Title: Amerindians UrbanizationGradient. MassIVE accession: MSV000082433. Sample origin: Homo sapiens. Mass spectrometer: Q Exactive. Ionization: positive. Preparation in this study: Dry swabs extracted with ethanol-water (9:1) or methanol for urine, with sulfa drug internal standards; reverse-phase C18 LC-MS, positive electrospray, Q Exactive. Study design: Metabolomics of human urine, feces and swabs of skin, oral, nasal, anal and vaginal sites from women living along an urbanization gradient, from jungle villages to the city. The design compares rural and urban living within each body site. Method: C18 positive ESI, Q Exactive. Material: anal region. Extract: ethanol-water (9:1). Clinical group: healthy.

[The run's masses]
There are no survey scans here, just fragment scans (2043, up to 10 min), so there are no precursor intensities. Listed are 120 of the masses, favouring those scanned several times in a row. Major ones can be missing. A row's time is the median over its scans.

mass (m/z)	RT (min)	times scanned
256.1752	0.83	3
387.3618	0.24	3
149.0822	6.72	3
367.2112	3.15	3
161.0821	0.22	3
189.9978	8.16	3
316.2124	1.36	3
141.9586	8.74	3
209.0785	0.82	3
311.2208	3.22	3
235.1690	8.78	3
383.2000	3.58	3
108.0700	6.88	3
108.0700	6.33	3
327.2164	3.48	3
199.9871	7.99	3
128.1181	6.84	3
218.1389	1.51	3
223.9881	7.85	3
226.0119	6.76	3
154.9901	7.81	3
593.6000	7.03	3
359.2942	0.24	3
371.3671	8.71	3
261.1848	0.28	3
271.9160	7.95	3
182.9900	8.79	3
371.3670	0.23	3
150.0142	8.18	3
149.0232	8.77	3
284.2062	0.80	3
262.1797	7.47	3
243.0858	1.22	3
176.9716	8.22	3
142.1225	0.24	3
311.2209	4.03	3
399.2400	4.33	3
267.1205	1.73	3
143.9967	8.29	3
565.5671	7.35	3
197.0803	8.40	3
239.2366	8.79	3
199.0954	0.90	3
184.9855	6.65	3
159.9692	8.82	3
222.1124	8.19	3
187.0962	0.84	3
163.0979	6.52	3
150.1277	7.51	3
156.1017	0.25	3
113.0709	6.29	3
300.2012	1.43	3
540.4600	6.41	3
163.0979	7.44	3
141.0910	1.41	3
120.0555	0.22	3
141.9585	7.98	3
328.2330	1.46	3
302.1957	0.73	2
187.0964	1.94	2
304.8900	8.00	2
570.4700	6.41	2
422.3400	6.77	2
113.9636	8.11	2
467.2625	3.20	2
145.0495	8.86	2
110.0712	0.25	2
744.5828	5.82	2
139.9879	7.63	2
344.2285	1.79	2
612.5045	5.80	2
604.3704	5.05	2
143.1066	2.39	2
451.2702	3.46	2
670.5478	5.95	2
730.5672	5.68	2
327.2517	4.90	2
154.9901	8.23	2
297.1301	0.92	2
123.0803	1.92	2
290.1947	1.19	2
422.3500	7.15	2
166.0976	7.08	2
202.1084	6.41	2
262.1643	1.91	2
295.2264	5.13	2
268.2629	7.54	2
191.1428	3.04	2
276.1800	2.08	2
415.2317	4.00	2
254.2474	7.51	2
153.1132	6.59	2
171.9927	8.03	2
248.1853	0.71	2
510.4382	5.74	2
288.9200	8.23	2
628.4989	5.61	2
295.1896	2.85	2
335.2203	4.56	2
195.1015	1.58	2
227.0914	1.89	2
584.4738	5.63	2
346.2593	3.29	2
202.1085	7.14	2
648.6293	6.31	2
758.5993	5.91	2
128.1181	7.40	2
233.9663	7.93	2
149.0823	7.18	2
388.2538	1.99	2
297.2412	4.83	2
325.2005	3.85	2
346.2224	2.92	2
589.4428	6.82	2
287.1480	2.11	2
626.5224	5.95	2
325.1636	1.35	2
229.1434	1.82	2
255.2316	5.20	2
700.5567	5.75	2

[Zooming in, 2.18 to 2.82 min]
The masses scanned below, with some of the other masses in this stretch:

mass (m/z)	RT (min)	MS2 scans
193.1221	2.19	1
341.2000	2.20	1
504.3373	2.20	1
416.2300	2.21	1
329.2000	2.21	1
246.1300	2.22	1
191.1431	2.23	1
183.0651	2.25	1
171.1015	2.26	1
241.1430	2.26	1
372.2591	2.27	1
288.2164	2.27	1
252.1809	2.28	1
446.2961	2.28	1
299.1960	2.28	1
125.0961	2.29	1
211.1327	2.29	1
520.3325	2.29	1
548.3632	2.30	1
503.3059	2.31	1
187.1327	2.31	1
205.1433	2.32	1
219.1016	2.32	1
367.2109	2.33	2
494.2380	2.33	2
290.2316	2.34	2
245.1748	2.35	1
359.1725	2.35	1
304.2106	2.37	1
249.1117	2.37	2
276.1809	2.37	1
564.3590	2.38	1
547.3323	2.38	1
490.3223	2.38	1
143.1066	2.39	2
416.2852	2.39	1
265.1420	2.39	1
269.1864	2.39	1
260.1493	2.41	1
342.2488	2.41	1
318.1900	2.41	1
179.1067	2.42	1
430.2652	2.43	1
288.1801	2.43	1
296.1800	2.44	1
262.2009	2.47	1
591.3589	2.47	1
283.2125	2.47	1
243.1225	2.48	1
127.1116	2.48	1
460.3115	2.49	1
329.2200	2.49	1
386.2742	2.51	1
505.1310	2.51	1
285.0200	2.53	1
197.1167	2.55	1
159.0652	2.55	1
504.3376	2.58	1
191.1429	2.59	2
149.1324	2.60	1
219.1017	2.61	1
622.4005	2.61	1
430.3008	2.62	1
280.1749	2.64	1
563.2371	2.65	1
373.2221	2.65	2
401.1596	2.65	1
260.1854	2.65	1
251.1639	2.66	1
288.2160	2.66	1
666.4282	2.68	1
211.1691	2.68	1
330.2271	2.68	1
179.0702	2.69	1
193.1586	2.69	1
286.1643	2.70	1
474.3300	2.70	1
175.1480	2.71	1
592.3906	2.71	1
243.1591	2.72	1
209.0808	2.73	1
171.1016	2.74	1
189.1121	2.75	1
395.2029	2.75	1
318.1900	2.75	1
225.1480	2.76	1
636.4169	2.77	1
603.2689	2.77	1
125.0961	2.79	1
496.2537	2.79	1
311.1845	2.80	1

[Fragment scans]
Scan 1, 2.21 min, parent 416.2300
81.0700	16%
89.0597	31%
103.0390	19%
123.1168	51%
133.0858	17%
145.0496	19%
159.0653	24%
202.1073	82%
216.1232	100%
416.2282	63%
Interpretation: C20H34NO8+; most likely C20H33NO8 as [M+H]+. No structure assigned.

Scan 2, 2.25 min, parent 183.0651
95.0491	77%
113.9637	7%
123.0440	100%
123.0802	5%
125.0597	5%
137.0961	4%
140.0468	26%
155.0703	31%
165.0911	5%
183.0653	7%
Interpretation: Assigned ions: 123.0440 C7H7O2+, 95.0491 C6H7O+. C9H11O4+; most likely C9H10O4 as [M+H]+. No structure assigned.
Ranked candidates for C9H10O4 [M+H]+: Syringaldehyde, COc1cc(C=O)cc(OC)c1O, p=0.29; 5-hydroxy-2,4-dimethoxybenzaldehyde, COc1cc(OC)c(C=O)cc1O, p=0.03; 4-hydroxy-2,5-dimethoxybenzaldehyde, COc1cc(C=O)c(OC)cc1O, p=0.03; other, p=0.65

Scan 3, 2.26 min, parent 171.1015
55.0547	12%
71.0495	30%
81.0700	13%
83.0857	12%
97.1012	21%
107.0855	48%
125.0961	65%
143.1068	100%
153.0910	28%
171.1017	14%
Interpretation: Fragment formulas: 143.1068 C8H15O2+, 107.0855 C8H11+. Ion formula C9H15O3+; adduct and structure open.

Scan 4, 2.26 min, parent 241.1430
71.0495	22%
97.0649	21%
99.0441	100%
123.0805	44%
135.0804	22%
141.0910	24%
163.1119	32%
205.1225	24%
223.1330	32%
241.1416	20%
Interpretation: Assigned ions: 163.1119 C11H15O+, 99.0441 C5H7O2+. Ion C13H21O4+; neutral C13H20O4, RDBE 4; structure open.

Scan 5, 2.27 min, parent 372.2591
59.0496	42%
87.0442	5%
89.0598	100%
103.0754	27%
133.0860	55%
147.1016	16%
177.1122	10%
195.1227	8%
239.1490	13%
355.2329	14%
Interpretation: Fragments: 133.0860 C6H13O3+, 103.0754 C5H11O2+, 89.0598 C4H9O2+, 59.0496 C3H7O+. C16H38NO8+; most likely C16H34O8 as [M+NH4]+. No structure assigned. Likely class: Organooxygen compounds.
Ranked candidates for C16H34O8 [M+NH4]+: COCCOCCOCCOCCOCCOCCOCCOC, p=0.08; CC(O)COC(C)COCCOCCOCCOCCOCCO (in silico), p=0.06; OCCCOCCOCCOCCOCCOCCOCCCO, p=0.04; other, p=0.82

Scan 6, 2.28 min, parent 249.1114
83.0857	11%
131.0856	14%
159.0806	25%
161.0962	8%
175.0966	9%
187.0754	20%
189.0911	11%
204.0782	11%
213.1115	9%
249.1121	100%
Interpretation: Fragments: 187.0754 C12H11O2+, 159.0806 C11H11O+. Ion formula C14H17O4+; adduct and structure open.

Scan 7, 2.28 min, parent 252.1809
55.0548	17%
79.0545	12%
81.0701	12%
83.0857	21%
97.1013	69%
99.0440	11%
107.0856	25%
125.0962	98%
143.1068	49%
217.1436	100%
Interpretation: Fragment formulas: 217.1436 C11H21O4+, 143.1068 C8H15O2+, 97.1013 C7H13+. C11H26NO5+; most likely C11H22O5 as [M+NH4]+. No structure assigned.

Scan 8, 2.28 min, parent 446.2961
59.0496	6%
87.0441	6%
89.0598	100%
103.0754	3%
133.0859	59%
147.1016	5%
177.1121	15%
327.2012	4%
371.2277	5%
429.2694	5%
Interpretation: Assigned product ions: 133.0859 C6H13O3+, 89.0598 C4H9O2+. C19H44NO10+; most likely C19H40O10 as [M+NH4]+. No structure assigned.
Ranked candidates for C19H40O10 [M+NH4]+: CC(O)COCCOCCOCCOCCOCCOCCOCCOCCO, p=0.27; CC(CO)OCCOCCOCCOCCOCCOCCOCCOCCO (in silico), p=0.09; nonaethylene glycol monomethyl ether, COCCOCCOCCOCCOCCOCCOCCOCCOCCO, p=0.07; OCCCOCCOCCOCCOCCOCCOCCOCCOCCO (in silico), p=0.04; other, p=0.53

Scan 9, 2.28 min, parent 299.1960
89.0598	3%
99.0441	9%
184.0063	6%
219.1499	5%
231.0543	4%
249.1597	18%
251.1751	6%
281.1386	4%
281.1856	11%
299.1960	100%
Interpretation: Assigned product ions: 281.1856 C15H25N2O3+, 251.1751 C14H23N2O2+, 249.1597 C14H21N2O2+, 99.0441 C5H7O2+. Tentative composition C15H27N2O4+.

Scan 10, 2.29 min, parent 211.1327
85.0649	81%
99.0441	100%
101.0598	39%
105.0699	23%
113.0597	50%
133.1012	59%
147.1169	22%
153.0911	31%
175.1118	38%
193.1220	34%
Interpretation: Fragment formulas: 133.1012 C10H13+, 113.0597 C6H9O2+, 99.0441 C5H7O2+, 85.0649 C5H9O+. Ion formula C12H19O3+; adduct and structure open.

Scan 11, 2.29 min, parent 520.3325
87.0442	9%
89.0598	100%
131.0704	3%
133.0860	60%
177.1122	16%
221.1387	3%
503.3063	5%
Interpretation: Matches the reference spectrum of undecaethylene glycol. Formula C22H46O12, ion [M+NH4]+, structure OCCOCCOCCOCCOCCOCCOCCOCCOCCOCCOCCO.

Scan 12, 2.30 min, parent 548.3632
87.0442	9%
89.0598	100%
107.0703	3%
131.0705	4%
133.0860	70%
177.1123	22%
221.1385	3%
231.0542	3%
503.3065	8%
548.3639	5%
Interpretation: Assigned ions: 177.1123 C8H17O4+, 133.0860 C6H13O3+, 89.0598 C4H9O2+. C24H54NO12+; most likely C24H50O12 as [M+NH4]+. No structure assigned.
Ranked candidates for C24H50O12 [M+NH4]+: CCOCCOCCOCCOCCOCCOCCOCCOCCOCCOCCOCCO (in silico), p=0.13; other, p=0.87

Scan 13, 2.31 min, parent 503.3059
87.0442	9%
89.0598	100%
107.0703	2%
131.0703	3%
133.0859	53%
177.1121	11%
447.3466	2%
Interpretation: Appears at about the same time as scan 11, and together they fit one molecule, C22H46O12, as [M+NH4]+ there and [M+H]+ here. Fragments: 177.1121 C8H17O4+, 133.0859 C6H13O3+, 89.0598 C4H9O2+. [M+H]+ of undecaethylene glycol (C22H46O12); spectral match. OCCOCCOCCOCCOCCOCCOCCOCCOCCOCCOCCO

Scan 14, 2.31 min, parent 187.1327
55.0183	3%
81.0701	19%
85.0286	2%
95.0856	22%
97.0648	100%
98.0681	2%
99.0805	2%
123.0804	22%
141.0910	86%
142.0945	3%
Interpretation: Assigned product ions: 141.0910 C8H13O2+, 97.0648 C6H9O+. Ion formula C10H19O3+; adduct and structure open.

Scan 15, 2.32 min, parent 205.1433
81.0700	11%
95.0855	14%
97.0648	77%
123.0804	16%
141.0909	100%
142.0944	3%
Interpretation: Assigned product ions: 141.0909 C8H13O2+, 97.0648 C6H9O+. C10H21O4+; most likely C10H20O4 as [M+H]+. No structure assigned.

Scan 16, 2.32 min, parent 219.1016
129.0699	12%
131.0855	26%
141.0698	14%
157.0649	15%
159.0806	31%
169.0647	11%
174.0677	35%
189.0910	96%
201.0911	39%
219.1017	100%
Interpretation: Ion formula C13H15O3+; adduct and structure open.

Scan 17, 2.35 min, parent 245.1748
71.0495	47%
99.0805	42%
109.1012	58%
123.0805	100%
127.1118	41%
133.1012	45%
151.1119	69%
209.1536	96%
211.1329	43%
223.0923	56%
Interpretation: Fragment formulas: 211.1329 C12H19O3+, 209.1536 C13H21O2+, 151.1119 C10H15O+, 133.1012 C10H13+, 109.1012 C8H13+, 71.0495 C4H7O+. C13H25O4+; most likely C13H24O4 as [M+H]+. No structure assigned.

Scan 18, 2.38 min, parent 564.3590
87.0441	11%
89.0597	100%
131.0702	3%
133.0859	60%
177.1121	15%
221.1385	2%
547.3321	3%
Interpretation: Neutral losses: H3N (ammonia) to 547.3321. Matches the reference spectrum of dodecaethylene glycol. Formula C24H50O13, ion [M+NH4]+, structure C(COCCOCCOCCOCCO)OCCOCCOCCOCCOCCOCCOCCO.

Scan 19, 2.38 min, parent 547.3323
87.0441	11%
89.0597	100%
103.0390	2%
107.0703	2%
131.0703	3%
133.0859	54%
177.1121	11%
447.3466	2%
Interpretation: Elutes with scan 18, and together they fit one molecule, C24H50O13, as [M+NH4]+ there and [M+H]+ here. Likely dodecaethylene glycol, OCCOCCOCCOCCOCCOCCOCCOCCOCCOCCOCCOCCO (C24H50O13, [M+H]+).
Ranked candidates for C24H50O13 [M+H]+: dodecaethylene glycol, OCCOCCOCCOCCOCCOCCOCCOCCOCCOCCOCCOCCO, p=0.84; other, p=0.16

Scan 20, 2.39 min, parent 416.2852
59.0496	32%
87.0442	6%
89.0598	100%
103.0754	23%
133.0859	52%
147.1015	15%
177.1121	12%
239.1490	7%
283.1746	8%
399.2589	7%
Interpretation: Assigned ions: 177.1121 C8H17O4+, 147.1015 C7H15O3+, 133.0859 C6H13O3+, 103.0754 C5H11O2+, 89.0598 C4H9O2+, 59.0496 C3H7O+. C18H42NO9+; most likely C18H38O9 as [M+NH4]+. No structure assigned. Likely class: Organooxygen compounds.
Ranked candidates for C18H38O9 [M+NH4]+: CC(O)COC(C)COCCOCCOCCOCCOCCOCCO (in silico), p=0.13; COCCOCCOCCOCCOCCOCCOCCOCCCO, p=0.05; COCCOCCOCCOCCOCCOCCOCCOCCOC, p=0.05; CC(CO)OCC(C)OCCOCCOCCOCCOCCOCCO (in silico), p=0.03; other, p=0.74

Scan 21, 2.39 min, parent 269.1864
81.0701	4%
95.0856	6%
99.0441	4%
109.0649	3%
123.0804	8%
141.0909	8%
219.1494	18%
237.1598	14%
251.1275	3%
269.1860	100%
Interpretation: Losses from the precursor: CH4O to 237.1598. Tentative composition C14H25N2O3+. Another ion of the same compound would help confirm this.

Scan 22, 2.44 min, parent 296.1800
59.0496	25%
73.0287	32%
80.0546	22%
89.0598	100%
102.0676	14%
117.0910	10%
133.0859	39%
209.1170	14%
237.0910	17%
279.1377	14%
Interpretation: By mass alone: 89.0598 C4H9O2+, 73.0287 C3H5O2+, 59.0496 C3H7O+. Formula: undetermined. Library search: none.

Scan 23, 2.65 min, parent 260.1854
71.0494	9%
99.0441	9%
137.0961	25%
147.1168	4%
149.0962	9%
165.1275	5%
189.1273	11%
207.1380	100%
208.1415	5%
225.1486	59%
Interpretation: Peaks explained: 225.1486 C13H21O3+, 207.1380 C13H19O2+, 137.0961 C9H13O+. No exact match. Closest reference: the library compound, CC(C)(O)C1CC=C(CCO)C(O)C1 ([M+NH4]+ 218.1751), shifted by +42.0106 (+C2H2O). That gives C13H22O4 ([M+NH4]+). The formula is firmer than the structure.

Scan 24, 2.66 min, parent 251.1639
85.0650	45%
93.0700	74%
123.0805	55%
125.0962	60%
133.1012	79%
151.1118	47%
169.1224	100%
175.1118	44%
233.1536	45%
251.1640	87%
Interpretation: Assigned ions: 169.1224 C10H17O2+, 133.1012 C10H13+. Ion formula C15H23O3+; adduct and structure open.

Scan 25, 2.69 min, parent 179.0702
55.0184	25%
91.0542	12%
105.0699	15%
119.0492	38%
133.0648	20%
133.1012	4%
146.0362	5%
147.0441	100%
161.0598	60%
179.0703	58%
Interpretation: Fragments: 161.0598 C10H9O2+, 147.0441 C9H7O2+, 133.0648 C9H9O+, 119.0492 C8H7O+, 105.0699 C8H9+, 55.0184 C3H3O+. Neutral formula C10H10O3 ([M+H]+); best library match Coniferyl aldehyde, SMILES COc1cc(C=CC=O)ccc1O.

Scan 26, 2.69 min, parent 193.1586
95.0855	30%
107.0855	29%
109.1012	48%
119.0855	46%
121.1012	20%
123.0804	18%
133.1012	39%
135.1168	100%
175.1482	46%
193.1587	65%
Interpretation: Peaks explained: 175.1482 C13H19+, 135.1168 C10H15+, 133.1012 C10H13+, 119.0855 C9H11+, 109.1012 C8H13+, 95.0855 C7H11+. Level 3: related to the [M+H-2H2O]+ ion of 12-Hydroxy lauric acid, O=C(O)CCCCCCCCCCCO, with +C (+12.0000 Da). That gives C13H21O+. Treat the relationship as a lead only.

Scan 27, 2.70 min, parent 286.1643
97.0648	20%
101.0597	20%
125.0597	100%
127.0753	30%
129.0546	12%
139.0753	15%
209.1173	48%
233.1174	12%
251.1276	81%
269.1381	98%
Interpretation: Peaks explained: 269.1381 C14H21O5+, 125.0597 C7H9O2+. C14H24NO5+; most likely C14H20O5 as [M+NH4]+. No structure assigned.
Ranked candidates for C14H20O5 [M+NH4]+: CC1(C2CCC(C3(C)CCC(=O)O3)O2)CCC(=O)O1, p=0.47; other, p=0.53

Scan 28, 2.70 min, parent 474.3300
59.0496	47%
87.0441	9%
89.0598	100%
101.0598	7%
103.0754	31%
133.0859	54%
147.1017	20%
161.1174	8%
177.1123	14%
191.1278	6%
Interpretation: Assigned product ions: 133.0859 C6H13O3+, 103.0754 C5H11O2+, 89.0598 C4H9O2+, 59.0496 C3H7O+. C21H48NO10+; most likely C21H44O10 as [M+NH4]+. No structure assigned. Likely class: Organooxygen compounds.
Ranked candidates for C21H44O10 [M+NH4]+: CCOCCOCCOCCOCCOCCOCCOCCOCCOCCOC, p=0.12; other, p=0.88

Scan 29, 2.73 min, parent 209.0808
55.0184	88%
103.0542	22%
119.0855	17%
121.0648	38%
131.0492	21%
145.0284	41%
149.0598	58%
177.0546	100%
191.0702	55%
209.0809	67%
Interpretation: The precursor loses CH4O (methanol) to 177.0546. Diagnostic: 177.0546 feruloyl acylium. Tentative: Sinapaldehyde (C11H12O4, [M+H]+), COc1cc(C=CC=O)cc(OC)c1O, or a close isomer.

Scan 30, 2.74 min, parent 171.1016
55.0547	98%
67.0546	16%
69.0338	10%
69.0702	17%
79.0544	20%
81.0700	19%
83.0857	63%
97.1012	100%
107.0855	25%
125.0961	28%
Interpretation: Fragment formulas: 97.1012 C7H13+, 83.0857 C6H11+, 55.0547 C4H7+. Ion formula C9H15O3+; adduct and structure open.

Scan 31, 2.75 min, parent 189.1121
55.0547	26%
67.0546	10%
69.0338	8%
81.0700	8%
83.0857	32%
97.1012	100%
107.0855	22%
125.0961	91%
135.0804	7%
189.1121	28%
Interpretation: Assigned product ions: 107.0855 C8H11+, 97.1012 C7H13+, 83.0857 C6H11+, 69.0338 C4H5O+, 67.0546 C5H7+, 55.0547 C4H7+. Ion formula C9H17O4+; adduct and structure open. Likely class: Fatty Acyls.

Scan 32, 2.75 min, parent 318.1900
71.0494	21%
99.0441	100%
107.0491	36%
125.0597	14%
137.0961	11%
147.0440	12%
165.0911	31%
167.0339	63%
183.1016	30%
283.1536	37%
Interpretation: Assigned product ions: 167.0339 C8H7O4+, 99.0441 C5H7O2+. C15H28NO6+; most likely C15H24O6 as [M+NH4]+. No structure assigned.

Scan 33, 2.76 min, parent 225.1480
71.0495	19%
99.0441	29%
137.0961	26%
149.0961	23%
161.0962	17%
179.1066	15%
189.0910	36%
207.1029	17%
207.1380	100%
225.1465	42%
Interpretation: Assigned ions: 207.1380 C13H19O2+, 137.0961 C9H13O+, 99.0441 C5H7O2+. C13H21O3+; most likely C13H20O3 as [M+H]+. No structure assigned.

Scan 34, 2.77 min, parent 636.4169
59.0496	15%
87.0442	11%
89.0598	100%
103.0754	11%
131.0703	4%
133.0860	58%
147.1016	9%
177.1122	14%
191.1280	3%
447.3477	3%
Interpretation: Peaks explained: 133.0860 C6H13O3+, 89.0598 C4H9O2+, 59.0496 C3H7O+. C28H62NO14+; most likely C28H58O14 as [M+NH4]+. No structure assigned.
Ranked candidates for C28H58O14 [M+NH4]+: CCOCCOCCOCCOCCOCCOCCOCCOCCOCCOCCOCCOCCOCCO, p=0.19; OCCOCCOCCOCCOCCOCCOCCCCOCCOCCOCCOCCOCCOCCO (in silico), p=0.13; other, p=0.68

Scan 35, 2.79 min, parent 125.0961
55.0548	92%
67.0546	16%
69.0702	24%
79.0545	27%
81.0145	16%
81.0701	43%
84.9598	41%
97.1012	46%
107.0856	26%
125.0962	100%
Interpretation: Ion formula C8H13O+; adduct and structure open.

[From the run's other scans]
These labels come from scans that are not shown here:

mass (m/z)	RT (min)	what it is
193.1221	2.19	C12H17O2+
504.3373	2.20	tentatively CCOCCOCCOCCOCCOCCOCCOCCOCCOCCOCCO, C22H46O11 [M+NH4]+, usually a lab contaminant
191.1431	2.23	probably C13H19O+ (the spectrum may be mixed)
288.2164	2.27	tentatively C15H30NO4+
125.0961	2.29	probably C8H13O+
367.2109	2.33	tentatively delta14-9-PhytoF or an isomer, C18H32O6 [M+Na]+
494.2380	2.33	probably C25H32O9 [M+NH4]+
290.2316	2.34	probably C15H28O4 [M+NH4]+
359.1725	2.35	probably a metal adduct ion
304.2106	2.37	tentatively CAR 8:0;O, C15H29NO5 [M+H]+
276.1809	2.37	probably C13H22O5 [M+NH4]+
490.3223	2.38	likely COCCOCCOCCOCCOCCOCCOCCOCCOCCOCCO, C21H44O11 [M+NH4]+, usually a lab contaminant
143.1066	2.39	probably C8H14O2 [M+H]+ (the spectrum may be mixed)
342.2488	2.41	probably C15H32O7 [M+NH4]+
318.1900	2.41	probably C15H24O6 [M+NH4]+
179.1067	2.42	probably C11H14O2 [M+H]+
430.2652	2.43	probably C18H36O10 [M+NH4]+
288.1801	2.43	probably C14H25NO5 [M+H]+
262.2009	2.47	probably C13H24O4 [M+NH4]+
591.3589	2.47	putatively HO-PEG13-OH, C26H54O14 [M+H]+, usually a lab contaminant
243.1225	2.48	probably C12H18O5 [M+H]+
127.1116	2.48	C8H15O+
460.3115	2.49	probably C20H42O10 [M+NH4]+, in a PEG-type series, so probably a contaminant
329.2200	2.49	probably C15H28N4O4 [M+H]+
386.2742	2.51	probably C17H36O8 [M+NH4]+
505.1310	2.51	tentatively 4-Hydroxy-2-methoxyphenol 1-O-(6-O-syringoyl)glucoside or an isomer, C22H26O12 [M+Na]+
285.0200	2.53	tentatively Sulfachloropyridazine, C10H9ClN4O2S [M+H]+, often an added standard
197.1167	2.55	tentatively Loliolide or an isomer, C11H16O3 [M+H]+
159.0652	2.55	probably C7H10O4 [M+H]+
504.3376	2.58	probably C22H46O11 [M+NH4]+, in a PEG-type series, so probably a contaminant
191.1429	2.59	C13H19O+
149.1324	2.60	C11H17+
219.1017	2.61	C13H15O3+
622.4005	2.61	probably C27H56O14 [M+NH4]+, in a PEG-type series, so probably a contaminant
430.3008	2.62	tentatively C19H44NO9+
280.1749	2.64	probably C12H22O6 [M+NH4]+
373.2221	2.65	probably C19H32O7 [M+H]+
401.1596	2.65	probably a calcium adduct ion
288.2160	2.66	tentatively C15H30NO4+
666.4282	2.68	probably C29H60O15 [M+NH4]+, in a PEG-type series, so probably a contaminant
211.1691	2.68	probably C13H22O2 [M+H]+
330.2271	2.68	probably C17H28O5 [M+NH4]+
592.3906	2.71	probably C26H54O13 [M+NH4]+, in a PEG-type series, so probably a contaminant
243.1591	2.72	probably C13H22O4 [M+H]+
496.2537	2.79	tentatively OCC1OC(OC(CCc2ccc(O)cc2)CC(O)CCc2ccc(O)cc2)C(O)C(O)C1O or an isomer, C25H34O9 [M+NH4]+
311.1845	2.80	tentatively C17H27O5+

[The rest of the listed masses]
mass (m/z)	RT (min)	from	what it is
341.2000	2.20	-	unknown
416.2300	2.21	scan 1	probably C20H33NO8 [M+H]+
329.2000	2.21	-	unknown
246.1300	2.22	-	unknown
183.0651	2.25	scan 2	probably C9H10O4 [M+H]+
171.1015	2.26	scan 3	C9H15O3+
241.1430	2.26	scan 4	C13H21O4+
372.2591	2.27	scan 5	probably C16H34O8 [M+NH4]+, in a PEG-type series, so probably a contaminant
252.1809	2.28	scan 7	probably C11H22O5 [M+NH4]+
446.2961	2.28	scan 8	probably C19H40O10 [M+NH4]+, in a PEG-type series, so probably a contaminant
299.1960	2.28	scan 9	tentatively C15H27N2O4+
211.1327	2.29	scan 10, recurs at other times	C12H19O3+ (perhaps background, or a peak's tail)
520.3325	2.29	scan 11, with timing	probably [M+NH4]+ of the molecule that gives 503.3059 (putatively undecaethylene glycol), usually a lab contaminant
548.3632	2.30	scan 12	probably C24H50O12 [M+NH4]+, in a PEG-type series, so probably a contaminant
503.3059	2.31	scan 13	putatively undecaethylene glycol, C22H46O12 [M+H]+, usually a lab contaminant
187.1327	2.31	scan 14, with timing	probably [M+H-H2O]+ of the molecule that gives 205.1433 (C10H20O4)
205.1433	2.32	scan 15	probably C10H20O4 [M+H]+
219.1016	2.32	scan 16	C13H15O3+
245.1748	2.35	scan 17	probably C13H24O4 [M+H]+
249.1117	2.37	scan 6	C14H17O4+
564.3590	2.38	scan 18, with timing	probably [M+NH4]+ of the molecule that gives 547.3323 (likely dodecaethylene glycol), usually a lab contaminant
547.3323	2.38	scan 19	likely dodecaethylene glycol, C24H50O13 [M+H]+, usually a lab contaminant
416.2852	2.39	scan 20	probably C18H38O9 [M+NH4]+, in a PEG-type series, so probably a contaminant
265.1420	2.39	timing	probably [M+H-2H2O]+ of the molecule that gives 318.1900 (C15H24O6)
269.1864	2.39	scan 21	tentatively C14H25N2O3+
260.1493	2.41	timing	probably [M+NH4]+ of the molecule that gives 243.1225 (C12H18O5)
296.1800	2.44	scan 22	unknown
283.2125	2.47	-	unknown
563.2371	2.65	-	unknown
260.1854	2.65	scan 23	probably C13H22O4 [M+NH4]+
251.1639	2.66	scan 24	C15H23O3+
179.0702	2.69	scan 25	putatively Coniferyl aldehyde, C10H10O3 [M+H]+
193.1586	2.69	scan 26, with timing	probably [M+H-H2O]+ of the molecule that gives 211.1691 (C13H22O2)
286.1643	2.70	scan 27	probably C14H20O5 [M+NH4]+
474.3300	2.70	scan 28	probably C21H44O10 [M+NH4]+
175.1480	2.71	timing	probably [M+H-2H2O]+ of the molecule that gives 211.1691 (C13H22O2)
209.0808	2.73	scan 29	tentatively Sinapaldehyde or an isomer, C11H12O4 [M+H]+
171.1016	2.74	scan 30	C9H15O3+
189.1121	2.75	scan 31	C9H17O4+
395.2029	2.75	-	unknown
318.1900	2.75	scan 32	probably C15H24O6 [M+NH4]+
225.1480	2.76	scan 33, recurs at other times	probably C13H20O3 [M+H]+ (perhaps background, or a peak's tail)
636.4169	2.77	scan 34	probably C28H58O14 [M+NH4]+, in a PEG-type series, so probably a contaminant
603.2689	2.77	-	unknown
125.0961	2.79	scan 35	C8H13O+

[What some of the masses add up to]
- At 2.31 min, 2 masses probably come from one molecule, putatively undecaethylene glycol (C22H46O12), usually a lab contaminant: 503.3059 [M+H]+ and 520.3325 [M+NH4]+.
- At 2.32 min, 2 masses probably come from one molecule, C10H20O4: 205.1433 [M+H]+ and 187.1327 [M+H-H2O]+.
- At 2.38 min, 2 masses probably come from one molecule, likely dodecaethylene glycol (C24H50O13), usually a lab contaminant: 547.3323 [M+H]+ and 564.3590 [M+NH4]+.
- At 2.41 min, 2 masses probably come from one molecule, C15H24O6: 318.1900 [M+NH4]+ and 265.1420 [M+H-2H2O]+.
- At 2.48 min, 2 masses probably come from one molecule, C12H18O5: 243.1225 [M+H]+ and 260.1493 [M+NH4]+.
- At 2.68 min, 3 masses probably come from one molecule, C13H22O2: 211.1691 [M+H]+, 193.1586 [M+H-H2O]+ and 175.1480 [M+H-2H2O]+.